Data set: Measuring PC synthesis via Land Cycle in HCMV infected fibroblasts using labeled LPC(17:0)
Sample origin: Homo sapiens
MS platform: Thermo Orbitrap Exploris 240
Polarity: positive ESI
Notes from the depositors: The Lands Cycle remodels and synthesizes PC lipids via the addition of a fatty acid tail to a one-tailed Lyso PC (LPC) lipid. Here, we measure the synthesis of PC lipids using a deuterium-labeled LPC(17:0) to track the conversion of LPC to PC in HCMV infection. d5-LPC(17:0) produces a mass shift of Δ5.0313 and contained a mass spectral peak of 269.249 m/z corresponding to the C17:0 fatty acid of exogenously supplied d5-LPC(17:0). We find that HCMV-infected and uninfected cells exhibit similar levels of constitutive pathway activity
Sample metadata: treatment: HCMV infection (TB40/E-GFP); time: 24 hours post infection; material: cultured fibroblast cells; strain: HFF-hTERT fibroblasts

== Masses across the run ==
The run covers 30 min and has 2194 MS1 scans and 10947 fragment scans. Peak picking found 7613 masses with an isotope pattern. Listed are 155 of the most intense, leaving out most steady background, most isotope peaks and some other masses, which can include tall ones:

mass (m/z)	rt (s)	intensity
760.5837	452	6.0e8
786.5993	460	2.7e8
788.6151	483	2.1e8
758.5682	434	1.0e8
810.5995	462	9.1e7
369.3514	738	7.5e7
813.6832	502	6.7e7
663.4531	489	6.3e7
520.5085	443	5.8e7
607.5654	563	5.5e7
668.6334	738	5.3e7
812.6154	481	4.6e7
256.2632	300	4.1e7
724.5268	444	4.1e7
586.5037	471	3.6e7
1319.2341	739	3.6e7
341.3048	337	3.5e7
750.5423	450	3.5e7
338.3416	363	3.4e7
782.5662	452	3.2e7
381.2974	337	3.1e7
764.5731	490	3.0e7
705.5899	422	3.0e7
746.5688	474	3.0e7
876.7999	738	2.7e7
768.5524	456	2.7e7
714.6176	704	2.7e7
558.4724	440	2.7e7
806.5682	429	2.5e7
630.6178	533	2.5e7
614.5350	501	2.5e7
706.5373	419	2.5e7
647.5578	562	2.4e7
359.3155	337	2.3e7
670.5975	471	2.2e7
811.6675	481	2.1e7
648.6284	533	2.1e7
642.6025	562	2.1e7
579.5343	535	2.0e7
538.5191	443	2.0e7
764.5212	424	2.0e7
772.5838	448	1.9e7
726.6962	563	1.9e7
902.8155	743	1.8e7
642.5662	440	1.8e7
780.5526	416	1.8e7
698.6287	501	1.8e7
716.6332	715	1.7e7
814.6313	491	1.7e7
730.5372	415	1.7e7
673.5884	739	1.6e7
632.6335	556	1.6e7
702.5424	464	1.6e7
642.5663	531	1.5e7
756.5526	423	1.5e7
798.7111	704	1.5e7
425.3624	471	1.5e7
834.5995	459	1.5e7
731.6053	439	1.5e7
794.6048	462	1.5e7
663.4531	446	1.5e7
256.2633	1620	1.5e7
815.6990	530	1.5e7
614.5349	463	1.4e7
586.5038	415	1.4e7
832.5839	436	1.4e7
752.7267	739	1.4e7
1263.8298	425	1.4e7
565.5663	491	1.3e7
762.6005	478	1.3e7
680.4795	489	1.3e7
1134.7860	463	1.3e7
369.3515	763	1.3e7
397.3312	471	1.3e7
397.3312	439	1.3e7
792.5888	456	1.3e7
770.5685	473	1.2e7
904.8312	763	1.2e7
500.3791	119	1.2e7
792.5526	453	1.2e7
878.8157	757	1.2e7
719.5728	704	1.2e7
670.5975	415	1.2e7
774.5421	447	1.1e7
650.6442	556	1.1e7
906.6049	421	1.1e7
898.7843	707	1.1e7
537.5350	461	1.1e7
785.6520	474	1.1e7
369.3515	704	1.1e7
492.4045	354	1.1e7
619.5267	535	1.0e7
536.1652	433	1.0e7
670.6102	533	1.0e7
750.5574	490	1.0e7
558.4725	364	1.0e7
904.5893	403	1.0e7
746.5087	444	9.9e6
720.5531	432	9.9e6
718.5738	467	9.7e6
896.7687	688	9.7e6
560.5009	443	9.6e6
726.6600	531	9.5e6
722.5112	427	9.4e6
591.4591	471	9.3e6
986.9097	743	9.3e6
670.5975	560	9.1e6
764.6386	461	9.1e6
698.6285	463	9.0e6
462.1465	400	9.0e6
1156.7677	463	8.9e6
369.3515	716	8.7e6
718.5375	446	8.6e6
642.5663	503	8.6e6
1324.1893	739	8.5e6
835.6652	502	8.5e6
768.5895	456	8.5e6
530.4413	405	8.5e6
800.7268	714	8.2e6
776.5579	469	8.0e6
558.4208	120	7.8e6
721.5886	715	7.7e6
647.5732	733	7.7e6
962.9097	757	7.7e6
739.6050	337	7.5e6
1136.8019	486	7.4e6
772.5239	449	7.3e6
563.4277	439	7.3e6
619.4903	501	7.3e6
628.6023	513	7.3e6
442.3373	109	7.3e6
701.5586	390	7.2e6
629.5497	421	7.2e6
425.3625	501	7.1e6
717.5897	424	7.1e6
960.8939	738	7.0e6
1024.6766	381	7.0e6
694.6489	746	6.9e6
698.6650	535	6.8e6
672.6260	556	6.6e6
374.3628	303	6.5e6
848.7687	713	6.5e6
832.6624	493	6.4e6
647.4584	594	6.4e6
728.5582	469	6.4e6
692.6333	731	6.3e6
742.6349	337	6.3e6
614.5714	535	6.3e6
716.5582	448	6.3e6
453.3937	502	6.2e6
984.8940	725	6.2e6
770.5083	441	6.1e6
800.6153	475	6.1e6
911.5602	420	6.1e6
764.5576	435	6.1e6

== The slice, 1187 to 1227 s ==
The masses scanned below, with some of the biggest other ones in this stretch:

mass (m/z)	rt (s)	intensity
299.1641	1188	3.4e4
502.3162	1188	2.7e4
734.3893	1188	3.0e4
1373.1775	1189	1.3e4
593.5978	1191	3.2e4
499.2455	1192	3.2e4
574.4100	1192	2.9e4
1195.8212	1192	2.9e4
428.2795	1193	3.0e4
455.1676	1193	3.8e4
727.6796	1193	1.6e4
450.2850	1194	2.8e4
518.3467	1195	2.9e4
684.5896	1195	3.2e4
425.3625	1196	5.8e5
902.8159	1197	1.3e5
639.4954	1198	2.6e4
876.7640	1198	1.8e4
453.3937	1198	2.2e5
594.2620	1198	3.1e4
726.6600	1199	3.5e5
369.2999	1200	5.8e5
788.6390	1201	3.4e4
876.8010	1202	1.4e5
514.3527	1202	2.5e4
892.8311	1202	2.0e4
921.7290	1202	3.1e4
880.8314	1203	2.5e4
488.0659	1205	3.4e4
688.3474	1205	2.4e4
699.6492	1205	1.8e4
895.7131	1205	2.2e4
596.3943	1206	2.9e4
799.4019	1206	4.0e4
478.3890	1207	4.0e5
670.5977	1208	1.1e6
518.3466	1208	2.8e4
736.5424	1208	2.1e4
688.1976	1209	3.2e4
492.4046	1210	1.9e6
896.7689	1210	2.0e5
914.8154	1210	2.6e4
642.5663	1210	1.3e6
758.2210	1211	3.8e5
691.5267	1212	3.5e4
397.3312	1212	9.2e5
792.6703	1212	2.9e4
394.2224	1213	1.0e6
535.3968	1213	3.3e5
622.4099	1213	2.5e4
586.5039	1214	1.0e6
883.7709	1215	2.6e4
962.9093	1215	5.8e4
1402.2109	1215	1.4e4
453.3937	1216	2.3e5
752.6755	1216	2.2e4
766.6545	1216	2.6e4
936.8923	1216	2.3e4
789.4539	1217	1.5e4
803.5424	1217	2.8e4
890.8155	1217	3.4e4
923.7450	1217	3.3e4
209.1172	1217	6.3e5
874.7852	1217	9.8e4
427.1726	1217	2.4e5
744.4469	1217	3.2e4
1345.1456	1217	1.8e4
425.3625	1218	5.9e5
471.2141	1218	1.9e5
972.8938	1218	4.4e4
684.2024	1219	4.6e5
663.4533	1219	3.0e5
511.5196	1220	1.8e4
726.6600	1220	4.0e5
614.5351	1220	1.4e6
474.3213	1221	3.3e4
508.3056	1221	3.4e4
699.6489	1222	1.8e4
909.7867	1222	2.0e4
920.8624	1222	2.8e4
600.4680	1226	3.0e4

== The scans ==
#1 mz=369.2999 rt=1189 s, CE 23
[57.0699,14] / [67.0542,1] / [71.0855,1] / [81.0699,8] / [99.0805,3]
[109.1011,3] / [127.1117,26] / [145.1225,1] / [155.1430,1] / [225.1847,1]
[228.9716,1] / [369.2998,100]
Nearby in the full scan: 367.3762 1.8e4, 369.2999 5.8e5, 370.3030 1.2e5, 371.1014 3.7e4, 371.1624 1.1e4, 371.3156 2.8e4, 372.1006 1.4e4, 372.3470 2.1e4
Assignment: Fragments: 127.1117 C8H15O+, 109.1011 C8H13+, 99.0805 C6H11O+, 81.0699 C6H9+, 71.0855 C5H11+, 57.0699 C4H9+. Composition C22H41O4+; not identified further. Estimated probability 1.00. Class: Fatty Acyls. Possibly formed in the source.

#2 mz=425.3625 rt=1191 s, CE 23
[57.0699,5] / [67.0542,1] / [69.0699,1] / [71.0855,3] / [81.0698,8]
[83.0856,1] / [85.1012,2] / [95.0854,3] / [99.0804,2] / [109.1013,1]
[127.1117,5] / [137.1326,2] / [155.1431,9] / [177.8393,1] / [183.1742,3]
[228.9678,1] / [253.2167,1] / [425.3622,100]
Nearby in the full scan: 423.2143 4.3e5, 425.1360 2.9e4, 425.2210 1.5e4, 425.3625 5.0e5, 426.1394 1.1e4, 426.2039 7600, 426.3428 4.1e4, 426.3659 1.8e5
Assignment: Assigned product ions: 155.1431 C10H19O+, 127.1117 C8H15O+, 81.0698 C6H9+. Composition C26H49O4+; not identified further. Possibly formed in the source. Estimated probability 1.00.

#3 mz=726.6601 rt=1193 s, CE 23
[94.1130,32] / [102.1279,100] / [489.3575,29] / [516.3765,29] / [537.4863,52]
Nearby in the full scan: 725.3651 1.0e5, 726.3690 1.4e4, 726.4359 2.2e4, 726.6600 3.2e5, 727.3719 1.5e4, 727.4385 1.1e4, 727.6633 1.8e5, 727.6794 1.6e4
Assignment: Composition C44H88NO6+; not identified further. Estimated probability 0.94. Class: Glycerolipids.

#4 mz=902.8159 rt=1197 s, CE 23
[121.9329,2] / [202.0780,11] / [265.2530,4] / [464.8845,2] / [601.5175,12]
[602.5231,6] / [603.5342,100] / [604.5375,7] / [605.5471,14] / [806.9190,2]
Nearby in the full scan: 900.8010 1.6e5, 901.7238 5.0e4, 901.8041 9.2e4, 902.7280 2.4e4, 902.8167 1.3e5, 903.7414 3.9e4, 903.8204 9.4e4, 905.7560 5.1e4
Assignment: Peaks explained: 603.5342 C39H71O4+, 601.5175 C39H69O4+. Level 3: TG 54:3 | C57H104O6 | [M+NH4]+.

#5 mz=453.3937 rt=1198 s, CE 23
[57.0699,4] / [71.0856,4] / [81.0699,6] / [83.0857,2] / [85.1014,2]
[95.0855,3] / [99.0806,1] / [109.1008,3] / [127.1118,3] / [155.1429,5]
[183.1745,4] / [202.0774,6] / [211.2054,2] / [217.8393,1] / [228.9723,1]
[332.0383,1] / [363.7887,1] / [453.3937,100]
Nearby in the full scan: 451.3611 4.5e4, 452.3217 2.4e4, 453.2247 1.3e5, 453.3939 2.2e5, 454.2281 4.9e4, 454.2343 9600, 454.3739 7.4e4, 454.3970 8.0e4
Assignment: Assigned product ions: 155.1429 C10H19O+, 81.0699 C6H9+. Composition C28H53O4+; not identified further. Possibly formed in the source. Estimated probability 0.94.

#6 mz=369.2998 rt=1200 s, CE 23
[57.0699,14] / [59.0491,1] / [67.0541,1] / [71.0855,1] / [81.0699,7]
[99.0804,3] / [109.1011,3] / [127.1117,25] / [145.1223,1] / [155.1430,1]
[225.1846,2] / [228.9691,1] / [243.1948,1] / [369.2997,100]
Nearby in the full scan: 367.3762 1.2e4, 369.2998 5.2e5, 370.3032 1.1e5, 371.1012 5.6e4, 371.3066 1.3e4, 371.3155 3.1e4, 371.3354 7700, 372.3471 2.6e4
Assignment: Assigned ions: 127.1117 C8H15O+, 81.0699 C6H9+, 57.0699 C4H9+. Composition C22H41O4+; not identified further. Estimated probability 1.00. Class: Fatty Acyls. Possibly formed in the source.

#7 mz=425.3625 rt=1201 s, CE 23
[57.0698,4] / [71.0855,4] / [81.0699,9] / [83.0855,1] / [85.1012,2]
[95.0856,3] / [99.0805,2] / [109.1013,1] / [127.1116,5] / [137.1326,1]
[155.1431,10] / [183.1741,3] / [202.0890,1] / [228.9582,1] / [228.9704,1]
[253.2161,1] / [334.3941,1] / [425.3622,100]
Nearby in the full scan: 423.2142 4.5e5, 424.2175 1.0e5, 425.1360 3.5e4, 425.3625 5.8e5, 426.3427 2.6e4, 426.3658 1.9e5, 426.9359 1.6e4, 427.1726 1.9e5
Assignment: Peaks explained: 155.1431 C10H19O+, 127.1116 C8H15O+, 95.0856 C7H11+, 81.0699 C6H9+, 71.0855 C5H11+, 57.0698 C4H9+. Composition C26H49O4+; not identified further. Possibly formed in the source. Estimated probability 1.00.

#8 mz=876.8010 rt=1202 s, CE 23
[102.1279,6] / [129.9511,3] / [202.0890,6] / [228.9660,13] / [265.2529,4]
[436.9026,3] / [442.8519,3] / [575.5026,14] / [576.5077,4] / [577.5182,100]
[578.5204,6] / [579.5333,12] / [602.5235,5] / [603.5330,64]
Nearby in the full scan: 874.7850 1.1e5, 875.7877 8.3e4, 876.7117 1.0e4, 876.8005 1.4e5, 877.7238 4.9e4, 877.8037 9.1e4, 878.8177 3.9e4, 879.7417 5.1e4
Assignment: Fragments: 603.5330 C39H71O4+, 579.5333 C37H71O4+, 577.5182 C37H69O4+, 575.5026 C37H67O4+, 102.1279 C6H16N+. triacylglycerol; TG 52:2; C55H102O6; [M+NH4]+.

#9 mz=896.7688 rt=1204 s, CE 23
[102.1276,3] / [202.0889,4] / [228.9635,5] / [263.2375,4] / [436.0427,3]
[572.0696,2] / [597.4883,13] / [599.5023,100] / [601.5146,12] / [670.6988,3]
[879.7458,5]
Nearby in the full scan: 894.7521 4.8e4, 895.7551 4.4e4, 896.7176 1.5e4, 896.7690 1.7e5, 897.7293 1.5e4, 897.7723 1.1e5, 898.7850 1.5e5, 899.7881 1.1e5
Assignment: Fragments: 879.7458 C57H99O6+, 599.5023 C39H67O4+, 597.4883 C39H65O4+. triacylglycerol; TG 54:6; C57H98O6; [M+NH4]+.

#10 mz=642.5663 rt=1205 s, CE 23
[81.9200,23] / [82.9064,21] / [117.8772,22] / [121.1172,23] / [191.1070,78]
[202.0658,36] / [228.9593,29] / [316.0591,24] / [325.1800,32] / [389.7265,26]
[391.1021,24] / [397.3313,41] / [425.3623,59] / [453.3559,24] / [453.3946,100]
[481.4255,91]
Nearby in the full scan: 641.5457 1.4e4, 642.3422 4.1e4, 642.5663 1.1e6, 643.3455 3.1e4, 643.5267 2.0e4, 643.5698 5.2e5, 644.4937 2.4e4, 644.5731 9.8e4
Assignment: Fragments: 481.4255 C30H57O4+, 453.3946 C28H53O4+, 191.1070 C12H15O2+. Tentative composition C38H76NO6+.

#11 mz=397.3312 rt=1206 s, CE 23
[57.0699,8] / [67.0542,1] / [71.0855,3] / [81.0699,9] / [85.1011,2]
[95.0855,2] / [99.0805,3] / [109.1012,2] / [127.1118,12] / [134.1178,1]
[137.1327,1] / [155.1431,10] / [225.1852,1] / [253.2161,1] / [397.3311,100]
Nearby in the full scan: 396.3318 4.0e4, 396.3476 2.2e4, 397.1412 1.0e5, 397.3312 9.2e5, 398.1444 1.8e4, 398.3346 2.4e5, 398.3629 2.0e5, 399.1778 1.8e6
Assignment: Fragment formulas: 155.1431 C10H19O+, 127.1118 C8H15O+, 81.0699 C6H9+. Composition C24H45O4+; not identified further. Estimated probability 0.99. Class: Fatty Acyls. Possibly formed in the source.

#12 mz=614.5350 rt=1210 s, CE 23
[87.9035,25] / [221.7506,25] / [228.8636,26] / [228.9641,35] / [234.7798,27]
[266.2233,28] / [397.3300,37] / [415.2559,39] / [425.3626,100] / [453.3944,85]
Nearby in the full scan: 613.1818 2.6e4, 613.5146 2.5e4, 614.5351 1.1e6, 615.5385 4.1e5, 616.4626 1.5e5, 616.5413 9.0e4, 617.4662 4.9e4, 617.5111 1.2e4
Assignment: Fragments: 453.3944 C28H53O4+, 425.3626 C26H49O4+, 397.3300 C24H45O4+. Tentative composition C36H72NO6+.

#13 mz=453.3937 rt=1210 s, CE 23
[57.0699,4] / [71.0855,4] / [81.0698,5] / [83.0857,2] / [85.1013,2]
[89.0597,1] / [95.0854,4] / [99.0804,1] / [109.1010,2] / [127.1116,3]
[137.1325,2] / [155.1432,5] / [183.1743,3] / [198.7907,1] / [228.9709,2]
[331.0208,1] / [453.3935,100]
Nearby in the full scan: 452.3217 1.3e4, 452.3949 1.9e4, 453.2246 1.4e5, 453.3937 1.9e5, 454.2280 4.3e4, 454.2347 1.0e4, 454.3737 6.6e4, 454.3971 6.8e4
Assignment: Assigned product ions: 183.1743 C12H23O+, 155.1432 C10H19O+, 95.0854 C7H11+, 81.0698 C6H9+, 71.0855 C5H11+, 57.0699 C4H9+. Composition C28H53O4+; not identified further. Possibly formed in the source. Estimated probability 0.94.

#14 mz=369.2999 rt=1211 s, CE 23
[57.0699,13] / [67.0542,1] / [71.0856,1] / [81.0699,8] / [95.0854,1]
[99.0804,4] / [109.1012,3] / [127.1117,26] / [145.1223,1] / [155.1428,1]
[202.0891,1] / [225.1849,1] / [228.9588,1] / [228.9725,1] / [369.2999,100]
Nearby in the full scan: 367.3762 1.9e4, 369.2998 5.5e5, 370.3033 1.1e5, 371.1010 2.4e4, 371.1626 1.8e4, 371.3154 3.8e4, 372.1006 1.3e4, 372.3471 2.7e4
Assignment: Fragment formulas: 127.1117 C8H15O+, 81.0699 C6H9+, 57.0699 C4H9+. Composition C22H41O4+; not identified further. Estimated probability 1.00. Class: Fatty Acyls. Possibly formed in the source.

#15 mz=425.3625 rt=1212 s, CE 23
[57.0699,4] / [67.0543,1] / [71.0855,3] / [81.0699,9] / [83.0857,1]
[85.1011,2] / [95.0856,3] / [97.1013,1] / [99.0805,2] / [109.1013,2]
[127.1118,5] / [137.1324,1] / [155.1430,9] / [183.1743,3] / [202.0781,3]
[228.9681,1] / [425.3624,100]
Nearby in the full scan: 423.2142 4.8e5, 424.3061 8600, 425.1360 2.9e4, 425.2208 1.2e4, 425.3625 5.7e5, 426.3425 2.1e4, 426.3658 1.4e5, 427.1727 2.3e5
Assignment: Fragments: 155.1430 C10H19O+, 81.0699 C6H9+. Composition C26H49O4+; not identified further. Possibly formed in the source. Estimated probability 1.00.

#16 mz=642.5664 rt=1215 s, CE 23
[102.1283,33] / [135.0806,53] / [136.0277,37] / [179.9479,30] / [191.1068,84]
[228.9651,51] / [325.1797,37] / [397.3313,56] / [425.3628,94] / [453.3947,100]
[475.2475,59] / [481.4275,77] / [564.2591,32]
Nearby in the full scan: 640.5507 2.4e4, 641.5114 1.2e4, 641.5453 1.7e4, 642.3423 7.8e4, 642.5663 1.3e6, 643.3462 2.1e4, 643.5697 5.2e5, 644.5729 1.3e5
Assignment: Assigned ions: 453.3947 C28H53O4+, 425.3628 C26H49O4+, 397.3313 C24H45O4+, 191.1068 C12H15O2+, 135.0806 C9H11O+. Composition C38H76NO6+; not identified further. Estimated probability 1.00. Class: Glycerolipids.

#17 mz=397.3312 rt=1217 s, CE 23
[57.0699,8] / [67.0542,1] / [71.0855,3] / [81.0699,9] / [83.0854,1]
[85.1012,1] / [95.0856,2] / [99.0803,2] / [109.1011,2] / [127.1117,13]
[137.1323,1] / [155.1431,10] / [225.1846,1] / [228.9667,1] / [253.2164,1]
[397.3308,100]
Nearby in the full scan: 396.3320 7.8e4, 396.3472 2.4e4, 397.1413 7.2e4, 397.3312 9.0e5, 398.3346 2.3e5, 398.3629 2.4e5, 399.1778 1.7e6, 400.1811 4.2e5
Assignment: Assigned product ions: 155.1431 C10H19O+, 127.1117 C8H15O+, 99.0803 C6H11O+, 81.0699 C6H9+, 71.0855 C5H11+, 57.0699 C4H9+. Composition C24H45O4+; not identified further. Possibly formed in the source. Estimated probability 0.99.

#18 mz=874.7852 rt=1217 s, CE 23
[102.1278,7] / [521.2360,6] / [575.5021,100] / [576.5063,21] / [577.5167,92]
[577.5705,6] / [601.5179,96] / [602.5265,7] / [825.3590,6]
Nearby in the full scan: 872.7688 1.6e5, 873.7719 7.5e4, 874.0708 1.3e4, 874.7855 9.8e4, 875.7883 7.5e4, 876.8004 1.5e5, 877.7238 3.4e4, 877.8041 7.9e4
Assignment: Fragments: 601.5179 C39H69O4+, 575.5021 C37H67O4+, 102.1278 C6H16N+. Lipid: TG 52:3 (C55H100O6, [M+NH4]+). Only the total of carbons and double bonds is known.

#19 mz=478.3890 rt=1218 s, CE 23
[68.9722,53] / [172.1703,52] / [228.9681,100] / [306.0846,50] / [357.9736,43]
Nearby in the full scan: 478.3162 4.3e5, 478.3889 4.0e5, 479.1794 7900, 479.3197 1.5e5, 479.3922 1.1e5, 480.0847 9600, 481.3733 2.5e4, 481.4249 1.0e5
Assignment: Tentative composition C29H52NO4+. Much of the strong signal is not assigned to this ion. The spectrum may be mixed.

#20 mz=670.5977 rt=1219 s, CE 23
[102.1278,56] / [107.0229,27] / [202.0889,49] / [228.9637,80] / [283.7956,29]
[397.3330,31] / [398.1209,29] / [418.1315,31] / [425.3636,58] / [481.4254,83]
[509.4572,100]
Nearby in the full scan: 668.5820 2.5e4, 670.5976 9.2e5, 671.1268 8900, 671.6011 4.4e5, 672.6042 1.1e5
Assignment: Assigned product ions: 509.4572 C32H61O4+, 481.4254 C30H57O4+. Composition C40H80NO6+; not identified further. Estimated probability 0.99.

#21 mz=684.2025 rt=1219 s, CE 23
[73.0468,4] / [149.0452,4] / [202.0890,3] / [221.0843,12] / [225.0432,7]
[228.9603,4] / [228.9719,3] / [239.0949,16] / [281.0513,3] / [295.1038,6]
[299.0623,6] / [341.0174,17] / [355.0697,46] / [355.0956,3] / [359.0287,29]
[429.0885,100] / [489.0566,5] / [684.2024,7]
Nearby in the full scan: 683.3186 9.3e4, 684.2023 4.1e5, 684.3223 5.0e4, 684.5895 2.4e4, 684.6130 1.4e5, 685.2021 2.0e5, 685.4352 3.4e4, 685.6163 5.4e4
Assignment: Likely siloxane background ion. Estimated probability 0.95.

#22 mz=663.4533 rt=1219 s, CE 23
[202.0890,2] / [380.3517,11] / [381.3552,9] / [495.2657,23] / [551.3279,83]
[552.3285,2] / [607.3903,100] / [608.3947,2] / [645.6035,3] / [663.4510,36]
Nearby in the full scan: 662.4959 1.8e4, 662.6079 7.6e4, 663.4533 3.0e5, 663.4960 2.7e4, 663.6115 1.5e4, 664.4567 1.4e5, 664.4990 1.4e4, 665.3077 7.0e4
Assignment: Precursor loses C4H8 to 607.3903. Assigned ions: 607.3903 C38H56O4P+, 551.3279 C34H48O4P+, 495.2657 C30H40O4P+. Likely Tris(2,4-di-tert-butylphenyl)phosphate, CC(C)(C)c1ccc(OP(=O)(Oc2ccc(C(C)(C)C)cc2C(C)(C)C)Oc2ccc(C(C)(C)C)cc2C(C)(C)C)c(C(C)(C)C)c1 (C42H63O4P, [M+H]+). Estimated probability 0.78. Class: Organic phosphoric acids and derivatives.
Possible structures for C42H63O4P [M+H]+ (probability):
78% Tris(2,4-di-tert-butylphenyl)phosphate, CC(C)(C)c1ccc(OP(=O)(Oc2ccc(C(C)(C)C)cc2C(C)(C)C)Oc2ccc(C(C)(C)C)cc2C(C)(C)C)c(C(C)(C)C)c1
22% not listed

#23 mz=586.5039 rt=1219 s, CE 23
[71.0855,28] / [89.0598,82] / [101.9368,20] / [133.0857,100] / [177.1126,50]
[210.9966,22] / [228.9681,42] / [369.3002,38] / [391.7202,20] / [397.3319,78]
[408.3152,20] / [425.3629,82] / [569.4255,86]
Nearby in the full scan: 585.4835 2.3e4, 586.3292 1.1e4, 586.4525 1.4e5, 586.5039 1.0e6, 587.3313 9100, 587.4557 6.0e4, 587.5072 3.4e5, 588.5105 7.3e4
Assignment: Peaks explained: 425.3629 C26H49O4+, 397.3319 C24H45O4+. Tentative composition C34H68NO6+.

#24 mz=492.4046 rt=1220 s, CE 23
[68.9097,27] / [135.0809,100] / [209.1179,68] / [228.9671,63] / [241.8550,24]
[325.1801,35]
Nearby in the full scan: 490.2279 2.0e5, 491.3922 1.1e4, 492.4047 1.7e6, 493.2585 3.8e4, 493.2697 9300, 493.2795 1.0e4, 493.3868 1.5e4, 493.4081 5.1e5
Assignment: Tentative composition C30H54NO4+. A better scan would help confirm this. Estimated probability 0.84.

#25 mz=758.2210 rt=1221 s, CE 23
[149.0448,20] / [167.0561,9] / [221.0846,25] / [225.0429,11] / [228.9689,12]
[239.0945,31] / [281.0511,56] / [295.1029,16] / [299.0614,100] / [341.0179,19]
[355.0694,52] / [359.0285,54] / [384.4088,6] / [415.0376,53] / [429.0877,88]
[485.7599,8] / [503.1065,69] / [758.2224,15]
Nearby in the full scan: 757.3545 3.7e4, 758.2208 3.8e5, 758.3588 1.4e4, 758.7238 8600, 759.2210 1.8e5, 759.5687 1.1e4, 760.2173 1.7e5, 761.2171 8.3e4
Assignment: Unknown.

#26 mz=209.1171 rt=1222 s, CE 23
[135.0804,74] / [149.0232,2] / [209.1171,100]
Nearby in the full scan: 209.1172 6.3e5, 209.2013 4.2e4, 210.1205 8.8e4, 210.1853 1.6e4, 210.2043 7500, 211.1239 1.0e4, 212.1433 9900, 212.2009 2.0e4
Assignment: C12H17O3+; most likely C12H16O3 as [M+H]+. No structure assigned. Estimated probability 0.84.

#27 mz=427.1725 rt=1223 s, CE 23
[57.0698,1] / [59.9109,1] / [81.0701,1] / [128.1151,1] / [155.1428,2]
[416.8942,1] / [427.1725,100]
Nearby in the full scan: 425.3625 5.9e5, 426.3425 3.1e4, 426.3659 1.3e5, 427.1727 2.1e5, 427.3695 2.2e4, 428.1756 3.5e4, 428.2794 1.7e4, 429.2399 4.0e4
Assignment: Assigned ions: 155.1428 C10H19O+, 81.0701 C6H9+, 57.0698 C4H9+. Tentatively C=C1C(=O)OC2C=C(COC(C)=O)CCC=C(C=O)CC(OC(=O)C(C)CC)C12 or a related isomer (C22H28O7, [M+Na]+). Estimated probability 0.63.
Possible structures for C22H28O7 [M+Na]+ (probability):
34% C=C1C(=O)OC2C=C(COC(C)=O)CCC=C(C=O)CC(OC(=O)C(C)CC)C12
4% C=C1C(=O)OC2C(C)C3C=CC(=O)C3(C)C(OC(=O)C(C)CC)C1C2OC(C)=O
62% not listed

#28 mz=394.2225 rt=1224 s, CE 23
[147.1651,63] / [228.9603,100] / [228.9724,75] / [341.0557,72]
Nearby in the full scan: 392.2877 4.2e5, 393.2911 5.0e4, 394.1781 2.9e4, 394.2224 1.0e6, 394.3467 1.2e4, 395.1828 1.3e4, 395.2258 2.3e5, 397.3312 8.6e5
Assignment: Tentative composition C21H32NO6+. A better scan would help confirm this.

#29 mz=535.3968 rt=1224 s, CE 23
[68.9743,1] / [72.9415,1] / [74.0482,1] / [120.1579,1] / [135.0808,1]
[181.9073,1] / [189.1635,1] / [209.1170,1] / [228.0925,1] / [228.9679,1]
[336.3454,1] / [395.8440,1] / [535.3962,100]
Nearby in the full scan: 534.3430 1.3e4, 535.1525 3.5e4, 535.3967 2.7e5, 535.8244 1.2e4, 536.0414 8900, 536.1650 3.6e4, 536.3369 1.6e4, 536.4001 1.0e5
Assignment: Tentative composition C30H56NaO6+. Another ion of the same compound would help confirm this.

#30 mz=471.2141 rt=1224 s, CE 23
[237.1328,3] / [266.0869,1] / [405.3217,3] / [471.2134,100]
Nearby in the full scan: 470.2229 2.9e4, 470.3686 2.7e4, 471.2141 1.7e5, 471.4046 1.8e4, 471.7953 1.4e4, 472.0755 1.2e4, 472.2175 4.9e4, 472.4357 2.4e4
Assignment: Tentative composition C25H36KO6+.

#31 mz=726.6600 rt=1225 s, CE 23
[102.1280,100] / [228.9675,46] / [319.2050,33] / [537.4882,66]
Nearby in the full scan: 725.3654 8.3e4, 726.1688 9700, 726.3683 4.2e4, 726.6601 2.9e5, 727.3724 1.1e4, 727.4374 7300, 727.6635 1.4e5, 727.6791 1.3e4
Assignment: Tentative composition C44H88NO6+. Estimated probability 0.90. Class: Glycerolipids.

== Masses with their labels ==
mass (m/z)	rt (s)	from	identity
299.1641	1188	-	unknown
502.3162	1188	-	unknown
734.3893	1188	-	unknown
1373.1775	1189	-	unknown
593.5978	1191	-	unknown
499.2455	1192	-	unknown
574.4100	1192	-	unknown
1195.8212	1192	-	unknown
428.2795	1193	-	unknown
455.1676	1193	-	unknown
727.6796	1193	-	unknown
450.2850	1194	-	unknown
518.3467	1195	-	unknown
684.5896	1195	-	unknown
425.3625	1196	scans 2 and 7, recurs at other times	C26H49O4+ (perhaps background, or a peak's tail)
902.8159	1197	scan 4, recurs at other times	TG 54:3, C57H104O6 [M+NH4]+ (perhaps background, or a peak's tail)
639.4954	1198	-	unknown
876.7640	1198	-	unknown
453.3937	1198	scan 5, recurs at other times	C28H53O4+ (perhaps background, or a peak's tail)
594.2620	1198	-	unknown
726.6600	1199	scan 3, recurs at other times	C44H88NO6+ (perhaps background, or a peak's tail)
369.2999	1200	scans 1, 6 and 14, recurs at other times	C22H41O4+ (perhaps background, or a peak's tail)
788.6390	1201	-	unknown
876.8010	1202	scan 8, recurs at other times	TG 52:2, C55H102O6 [M+NH4]+ (perhaps background, or a peak's tail)
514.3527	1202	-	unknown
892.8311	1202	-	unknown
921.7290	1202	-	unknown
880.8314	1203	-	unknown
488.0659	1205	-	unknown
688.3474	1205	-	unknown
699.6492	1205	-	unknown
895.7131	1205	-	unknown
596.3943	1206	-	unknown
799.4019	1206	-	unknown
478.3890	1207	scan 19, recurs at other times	tentatively C29H52NO4+ (the spectrum may be mixed) (perhaps background, or a peak's tail)
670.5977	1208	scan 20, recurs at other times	C40H80NO6+ (perhaps background, or a peak's tail)
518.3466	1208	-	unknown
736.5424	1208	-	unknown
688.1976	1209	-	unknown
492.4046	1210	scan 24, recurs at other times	tentatively C30H54NO4+ (perhaps background, or a peak's tail)
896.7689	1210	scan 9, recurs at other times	TG 54:6, C57H98O6 [M+NH4]+ (perhaps background, or a peak's tail)
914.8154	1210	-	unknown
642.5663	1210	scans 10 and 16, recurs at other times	tentatively C38H76NO6+ (perhaps background, or a peak's tail)
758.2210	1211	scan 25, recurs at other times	unknown (perhaps background, or a peak's tail)
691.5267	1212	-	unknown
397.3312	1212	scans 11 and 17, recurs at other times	C24H45O4+ (perhaps background, or a peak's tail)
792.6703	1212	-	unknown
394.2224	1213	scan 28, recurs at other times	tentatively C21H32NO6+ (perhaps background, or a peak's tail)
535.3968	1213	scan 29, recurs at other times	tentatively C30H56NaO6+ (perhaps background, or a peak's tail)
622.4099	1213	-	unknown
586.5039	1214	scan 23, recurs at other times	tentatively C34H68NO6+ (perhaps background, or a peak's tail)
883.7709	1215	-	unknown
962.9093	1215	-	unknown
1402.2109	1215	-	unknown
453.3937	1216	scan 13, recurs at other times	C28H53O4+ (perhaps background, or a peak's tail)
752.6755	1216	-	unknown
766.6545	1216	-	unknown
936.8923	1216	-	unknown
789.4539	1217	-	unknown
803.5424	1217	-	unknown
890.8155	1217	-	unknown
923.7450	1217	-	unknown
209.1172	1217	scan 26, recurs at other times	probably C12H16O3 [M+H]+ (perhaps background, or a peak's tail)
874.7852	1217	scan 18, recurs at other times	TG 52:3, C55H100O6 [M+NH4]+ (perhaps background, or a peak's tail)
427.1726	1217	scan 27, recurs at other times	tentatively C=C1C(=O)OC2C=C(COC(C)=O)CCC=C(C=O)CC(OC(=O)C(C)CC)C12 or an isomer, C22H28O7 [M+Na]+ (perhaps background, or a peak's tail)
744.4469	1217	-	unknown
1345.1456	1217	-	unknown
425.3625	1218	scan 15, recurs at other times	C26H49O4+ (perhaps background, or a peak's tail)
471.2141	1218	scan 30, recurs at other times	tentatively C25H36KO6+ (perhaps background, or a peak's tail)
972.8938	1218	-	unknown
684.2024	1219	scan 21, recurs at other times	probably a siloxane background ion (perhaps background, or a peak's tail)
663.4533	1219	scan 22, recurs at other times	likely Tris(2,4-di-tert-butylphenyl)phosphate, C42H63O4P [M+H]+, usually a lab contaminant (perhaps background, or a peak's tail)
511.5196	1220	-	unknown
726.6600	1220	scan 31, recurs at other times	tentatively C44H88NO6+ (perhaps background, or a peak's tail)
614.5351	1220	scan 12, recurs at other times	tentatively C36H72NO6+ (perhaps background, or a peak's tail)
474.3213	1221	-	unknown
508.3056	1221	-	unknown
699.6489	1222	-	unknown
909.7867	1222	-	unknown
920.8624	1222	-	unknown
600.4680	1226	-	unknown